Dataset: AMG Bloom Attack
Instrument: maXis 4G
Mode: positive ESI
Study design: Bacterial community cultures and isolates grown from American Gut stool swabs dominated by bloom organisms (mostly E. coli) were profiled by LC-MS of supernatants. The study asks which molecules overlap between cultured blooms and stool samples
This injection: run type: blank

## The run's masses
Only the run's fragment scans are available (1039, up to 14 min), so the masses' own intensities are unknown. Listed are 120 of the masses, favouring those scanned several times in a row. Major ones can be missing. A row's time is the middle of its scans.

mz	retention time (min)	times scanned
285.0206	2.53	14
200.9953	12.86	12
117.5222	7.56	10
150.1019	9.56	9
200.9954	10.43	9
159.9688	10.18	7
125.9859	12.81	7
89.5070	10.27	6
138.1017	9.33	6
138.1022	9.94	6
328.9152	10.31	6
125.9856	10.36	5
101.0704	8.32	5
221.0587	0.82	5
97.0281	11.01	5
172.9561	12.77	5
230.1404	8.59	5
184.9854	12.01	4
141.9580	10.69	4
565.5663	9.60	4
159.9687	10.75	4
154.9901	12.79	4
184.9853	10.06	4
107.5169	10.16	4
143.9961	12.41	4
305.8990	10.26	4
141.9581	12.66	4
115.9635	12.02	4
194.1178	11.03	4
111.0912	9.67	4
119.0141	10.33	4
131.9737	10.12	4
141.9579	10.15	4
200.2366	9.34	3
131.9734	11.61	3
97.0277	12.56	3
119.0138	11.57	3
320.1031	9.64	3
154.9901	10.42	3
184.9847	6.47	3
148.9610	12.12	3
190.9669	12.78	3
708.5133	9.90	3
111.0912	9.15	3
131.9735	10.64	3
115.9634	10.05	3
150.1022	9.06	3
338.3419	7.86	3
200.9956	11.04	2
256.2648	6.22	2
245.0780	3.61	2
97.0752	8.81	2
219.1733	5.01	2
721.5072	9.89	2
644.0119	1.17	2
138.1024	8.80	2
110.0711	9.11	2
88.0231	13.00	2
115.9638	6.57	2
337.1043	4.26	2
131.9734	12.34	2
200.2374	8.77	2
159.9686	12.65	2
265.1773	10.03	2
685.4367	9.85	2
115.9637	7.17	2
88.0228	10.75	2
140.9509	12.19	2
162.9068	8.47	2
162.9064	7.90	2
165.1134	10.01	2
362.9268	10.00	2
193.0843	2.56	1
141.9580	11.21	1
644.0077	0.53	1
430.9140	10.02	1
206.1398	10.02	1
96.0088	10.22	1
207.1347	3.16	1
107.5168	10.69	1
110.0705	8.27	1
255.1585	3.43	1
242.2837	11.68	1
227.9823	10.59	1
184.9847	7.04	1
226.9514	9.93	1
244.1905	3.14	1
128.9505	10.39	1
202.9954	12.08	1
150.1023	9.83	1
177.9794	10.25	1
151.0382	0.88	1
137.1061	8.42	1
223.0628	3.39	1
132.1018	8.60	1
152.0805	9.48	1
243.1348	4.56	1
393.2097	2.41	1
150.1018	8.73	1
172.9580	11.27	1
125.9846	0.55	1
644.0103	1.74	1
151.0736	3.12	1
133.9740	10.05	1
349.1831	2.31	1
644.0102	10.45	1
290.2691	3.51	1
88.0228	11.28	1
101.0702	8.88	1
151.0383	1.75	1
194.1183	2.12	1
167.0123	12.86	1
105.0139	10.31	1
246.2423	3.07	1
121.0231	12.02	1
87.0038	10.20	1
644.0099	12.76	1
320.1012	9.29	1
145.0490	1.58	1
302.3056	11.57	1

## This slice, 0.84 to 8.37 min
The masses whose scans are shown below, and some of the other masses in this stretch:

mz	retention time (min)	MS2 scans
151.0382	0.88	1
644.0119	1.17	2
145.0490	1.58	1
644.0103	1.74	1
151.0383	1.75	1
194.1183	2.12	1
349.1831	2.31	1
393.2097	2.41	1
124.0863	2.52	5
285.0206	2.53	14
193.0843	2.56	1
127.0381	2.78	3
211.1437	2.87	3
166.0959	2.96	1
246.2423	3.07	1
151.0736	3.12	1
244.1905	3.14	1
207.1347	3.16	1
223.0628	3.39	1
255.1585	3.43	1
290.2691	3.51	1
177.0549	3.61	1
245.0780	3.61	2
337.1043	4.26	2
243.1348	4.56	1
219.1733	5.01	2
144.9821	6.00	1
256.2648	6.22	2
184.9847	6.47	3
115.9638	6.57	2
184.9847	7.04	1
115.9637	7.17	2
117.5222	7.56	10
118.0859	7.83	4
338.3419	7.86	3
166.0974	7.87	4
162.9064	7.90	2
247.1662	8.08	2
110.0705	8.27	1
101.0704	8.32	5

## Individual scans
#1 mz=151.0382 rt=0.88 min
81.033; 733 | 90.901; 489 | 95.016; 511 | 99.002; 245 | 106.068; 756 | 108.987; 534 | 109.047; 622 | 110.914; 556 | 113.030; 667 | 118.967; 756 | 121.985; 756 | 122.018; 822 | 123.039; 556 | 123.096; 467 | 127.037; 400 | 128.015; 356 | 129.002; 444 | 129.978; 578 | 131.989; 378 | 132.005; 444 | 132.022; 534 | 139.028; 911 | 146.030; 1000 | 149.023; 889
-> Tentative composition C6H8NaO3+. This ion alone may not settle the call. Some main peaks are unassigned, so the spectrum may be mixed.

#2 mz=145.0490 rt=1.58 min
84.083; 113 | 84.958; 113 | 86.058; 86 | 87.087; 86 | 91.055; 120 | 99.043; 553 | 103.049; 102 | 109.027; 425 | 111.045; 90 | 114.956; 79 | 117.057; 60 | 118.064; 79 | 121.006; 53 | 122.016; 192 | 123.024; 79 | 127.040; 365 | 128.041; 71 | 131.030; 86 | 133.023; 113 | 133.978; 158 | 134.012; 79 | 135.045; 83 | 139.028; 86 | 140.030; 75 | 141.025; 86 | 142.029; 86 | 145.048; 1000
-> Tentative composition C6H9O4+.

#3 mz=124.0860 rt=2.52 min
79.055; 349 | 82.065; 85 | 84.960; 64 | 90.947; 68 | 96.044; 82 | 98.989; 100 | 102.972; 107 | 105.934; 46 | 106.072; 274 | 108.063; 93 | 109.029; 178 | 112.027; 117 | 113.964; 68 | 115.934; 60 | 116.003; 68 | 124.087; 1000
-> Tentative composition C6H10N3+. A better scan would help confirm this.

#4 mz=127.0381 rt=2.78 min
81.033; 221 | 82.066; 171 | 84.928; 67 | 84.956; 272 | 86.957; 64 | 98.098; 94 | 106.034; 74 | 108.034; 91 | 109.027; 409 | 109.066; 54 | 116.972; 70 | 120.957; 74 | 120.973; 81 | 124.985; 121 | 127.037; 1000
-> Tentative composition C6H7O3+. A better scan would help confirm this.

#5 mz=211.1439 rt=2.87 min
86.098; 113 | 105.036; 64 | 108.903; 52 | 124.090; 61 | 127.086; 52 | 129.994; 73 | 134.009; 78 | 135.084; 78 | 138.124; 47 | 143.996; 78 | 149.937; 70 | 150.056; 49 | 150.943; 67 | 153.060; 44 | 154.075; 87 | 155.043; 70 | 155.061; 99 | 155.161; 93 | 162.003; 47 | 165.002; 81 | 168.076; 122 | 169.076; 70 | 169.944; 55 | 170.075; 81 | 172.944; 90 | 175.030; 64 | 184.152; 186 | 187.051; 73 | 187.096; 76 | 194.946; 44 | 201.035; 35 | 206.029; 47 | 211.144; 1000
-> Ion formula C11H19N2O2+; adduct and structure open. A better scan would help confirm this.

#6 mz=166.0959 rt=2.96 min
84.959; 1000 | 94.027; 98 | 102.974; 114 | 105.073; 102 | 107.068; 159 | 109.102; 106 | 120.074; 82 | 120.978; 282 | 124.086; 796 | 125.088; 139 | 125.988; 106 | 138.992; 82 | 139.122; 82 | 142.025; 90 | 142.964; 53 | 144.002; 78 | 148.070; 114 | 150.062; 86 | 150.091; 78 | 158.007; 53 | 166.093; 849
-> Neutral losses: C2H2O to 124.086. Formula: undetermined. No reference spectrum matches.

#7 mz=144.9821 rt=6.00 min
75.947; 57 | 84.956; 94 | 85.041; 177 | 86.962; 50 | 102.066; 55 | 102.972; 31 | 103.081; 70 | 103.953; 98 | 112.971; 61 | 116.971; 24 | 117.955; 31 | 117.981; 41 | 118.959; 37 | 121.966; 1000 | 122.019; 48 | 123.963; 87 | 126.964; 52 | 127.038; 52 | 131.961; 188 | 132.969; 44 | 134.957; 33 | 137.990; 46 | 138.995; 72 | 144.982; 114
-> Reads as inorganic or metal-containing ion. Estimated probability 0.80.

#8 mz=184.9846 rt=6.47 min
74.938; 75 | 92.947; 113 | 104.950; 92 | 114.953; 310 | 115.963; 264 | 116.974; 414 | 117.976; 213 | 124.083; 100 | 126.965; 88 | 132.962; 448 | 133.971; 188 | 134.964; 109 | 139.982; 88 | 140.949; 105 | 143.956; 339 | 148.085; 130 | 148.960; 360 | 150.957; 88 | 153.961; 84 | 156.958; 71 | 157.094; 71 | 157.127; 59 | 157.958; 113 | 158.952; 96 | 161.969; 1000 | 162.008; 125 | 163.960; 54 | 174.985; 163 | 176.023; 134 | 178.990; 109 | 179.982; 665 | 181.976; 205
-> Reads as inorganic or metal-containing ion. Estimated probability 0.80.

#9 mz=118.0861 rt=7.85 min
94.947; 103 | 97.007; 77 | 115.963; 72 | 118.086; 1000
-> Tentative composition C5H12NO2+.

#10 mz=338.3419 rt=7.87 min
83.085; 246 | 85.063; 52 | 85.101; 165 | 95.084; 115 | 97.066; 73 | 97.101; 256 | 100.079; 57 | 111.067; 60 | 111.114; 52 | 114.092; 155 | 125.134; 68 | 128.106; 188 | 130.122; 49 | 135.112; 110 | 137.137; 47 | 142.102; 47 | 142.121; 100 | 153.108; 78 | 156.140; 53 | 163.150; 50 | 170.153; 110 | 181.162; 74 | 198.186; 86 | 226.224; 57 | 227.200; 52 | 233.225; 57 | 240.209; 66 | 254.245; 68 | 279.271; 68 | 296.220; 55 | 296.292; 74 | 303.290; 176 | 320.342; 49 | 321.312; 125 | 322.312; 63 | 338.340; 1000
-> Tentative composition C22H44NO+. Estimated probability 0.86.
Peaks: 338.340: C22H44NO+ precursor | 322.312: C21H40NO+ (loss of CH4) | 321.312: C22H41O+ (loss of NH3) | 296.292: C19H38NO+ (loss of C3H6) | 254.245: C16H32NO+ (loss of C6H12) | 198.186: C12H24NO+ | 170.153: C10H20NO+ | 142.121: C8H16NO+ | 130.122: C7H16NO+ | 128.106: C7H14NO+ | 114.092: C6H12NO+ | 97.101: C7H13+ | 97.066: C6H9O+ | 95.084: C7H11+ | 85.101: C6H13+ | 85.063: C5H9O+ | 83.085: C6H11+

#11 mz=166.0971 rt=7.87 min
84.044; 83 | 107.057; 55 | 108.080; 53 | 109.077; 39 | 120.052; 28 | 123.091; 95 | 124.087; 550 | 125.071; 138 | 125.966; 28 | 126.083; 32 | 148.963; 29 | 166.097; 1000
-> Likely formula C8H11N3O ([M+H]+, ion C8H12N3O+). Estimated probability 0.85.
Ranked candidates for C8H11N3O [M+H]+: CC(=O)Nc1ccc(C)c(N)n1 (in silico), p=0.08 | CC(=O)Nc1cc(C)cc(N)n1 (in silico), p=0.04 | CC(=O)Nc1nc(N)ccc1C (in silico), p=0.03 | something else, p=0.85
Peaks: 166.097: C8H12N3O+ precursor | 125.071: C6H9N2O+ (loss of C2H3N) | 124.087: C6H10N3+ (loss of C2H2O) | 123.091: C7H11N2+ (loss of HNCO) | 108.080: C7H10N+ (loss of CH2N2O) | 84.044: C4H6NO+ (loss of C4H6N2)

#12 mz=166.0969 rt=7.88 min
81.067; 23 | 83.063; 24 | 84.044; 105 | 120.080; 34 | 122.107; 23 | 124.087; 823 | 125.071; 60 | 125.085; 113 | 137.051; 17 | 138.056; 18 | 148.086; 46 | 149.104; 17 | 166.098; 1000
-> Likely formula C8H11N3O ([M+H]+, ion C8H12N3O+). Estimated probability 0.87.
Ranked candidates for C8H11N3O [M+H]+: N-(2,5-dimethylpyrimidin-4-yl)acetamide, CC(=O)Nc1nc(C)ncc1C (in silico), p=0.09 | CC(=O)Nc1cnc(C)nc1C (in silico), p=0.04 | CC(=O)Nc1nc(C)cnc1C (in silico), p=0.04 | something else, p=0.83
Peaks: 166.098: C8H12N3O+ precursor | 148.086: C8H10N3+ (loss of H2O) | 125.071: C6H9N2O+ (loss of C2H3N) | 124.087: C6H10N3+ (loss of C2H2O) | 84.044: C4H6NO+ (loss of C4H6N2)

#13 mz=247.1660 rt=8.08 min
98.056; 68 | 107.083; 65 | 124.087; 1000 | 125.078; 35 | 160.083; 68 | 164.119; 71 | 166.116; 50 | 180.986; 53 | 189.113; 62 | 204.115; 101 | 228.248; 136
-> Ion formula C12H19N6+; adduct and structure open. A better scan would help confirm this. Estimated probability 0.97.
Peaks: 189.113: C10H13N4+ (loss of C2H6N2) | 164.119: C9H14N3+ (loss of C3H5N3) | 124.087: C6H10N3+

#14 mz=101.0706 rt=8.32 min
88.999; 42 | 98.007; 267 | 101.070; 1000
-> Tentative composition C4H9N2O+. A better scan would help confirm this.

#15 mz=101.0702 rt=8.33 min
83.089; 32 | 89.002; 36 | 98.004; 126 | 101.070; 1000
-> Tentative composition C4H9N2O+. A better scan would help confirm this.

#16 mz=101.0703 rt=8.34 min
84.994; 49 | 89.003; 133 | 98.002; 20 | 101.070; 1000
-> Tentative composition C4H9N2O+. A better scan would help confirm this.

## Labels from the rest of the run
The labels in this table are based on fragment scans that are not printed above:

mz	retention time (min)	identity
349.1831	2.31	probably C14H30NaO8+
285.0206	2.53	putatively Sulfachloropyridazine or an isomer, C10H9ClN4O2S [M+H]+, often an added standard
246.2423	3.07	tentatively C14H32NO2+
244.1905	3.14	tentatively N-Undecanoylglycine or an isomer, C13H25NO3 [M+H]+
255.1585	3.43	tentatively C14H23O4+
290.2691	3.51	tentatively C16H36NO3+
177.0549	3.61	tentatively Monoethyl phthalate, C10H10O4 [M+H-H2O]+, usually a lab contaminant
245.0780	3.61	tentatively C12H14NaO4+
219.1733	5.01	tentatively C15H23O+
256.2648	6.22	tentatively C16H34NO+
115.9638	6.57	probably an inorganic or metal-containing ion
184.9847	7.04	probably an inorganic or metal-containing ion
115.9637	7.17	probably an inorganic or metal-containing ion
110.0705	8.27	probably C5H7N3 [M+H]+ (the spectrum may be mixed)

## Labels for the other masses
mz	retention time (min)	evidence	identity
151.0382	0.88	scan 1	tentatively C6H8NaO3+ (the spectrum may be mixed)
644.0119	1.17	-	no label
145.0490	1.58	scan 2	tentatively C6H9O4+
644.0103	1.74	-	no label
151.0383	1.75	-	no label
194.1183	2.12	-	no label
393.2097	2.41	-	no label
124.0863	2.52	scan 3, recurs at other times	tentatively C6H10N3+ (perhaps background, or a peak's tail)
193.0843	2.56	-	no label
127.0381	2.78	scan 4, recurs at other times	tentatively C6H7O3+ (perhaps background, or a peak's tail)
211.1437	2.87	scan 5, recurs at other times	probably C11H19N2O2+ (perhaps background, or a peak's tail)
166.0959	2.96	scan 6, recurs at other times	no label (perhaps background, or a peak's tail)
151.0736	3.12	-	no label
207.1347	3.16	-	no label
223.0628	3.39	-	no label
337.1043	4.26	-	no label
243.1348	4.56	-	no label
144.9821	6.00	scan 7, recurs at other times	probably an inorganic or metal-containing ion (perhaps background, or a peak's tail)
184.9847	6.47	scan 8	probably an inorganic or metal-containing ion
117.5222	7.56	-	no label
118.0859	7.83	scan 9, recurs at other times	tentatively C5H12NO2+ (perhaps background, or a peak's tail)
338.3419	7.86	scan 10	tentatively C22H44NO+
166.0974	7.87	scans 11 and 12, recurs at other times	probably C8H11N3O [M+H]+ (perhaps background, or a peak's tail)
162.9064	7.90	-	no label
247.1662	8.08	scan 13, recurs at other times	probably C12H19N6+ (perhaps background, or a peak's tail)
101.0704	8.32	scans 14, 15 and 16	tentatively C4H9N2O+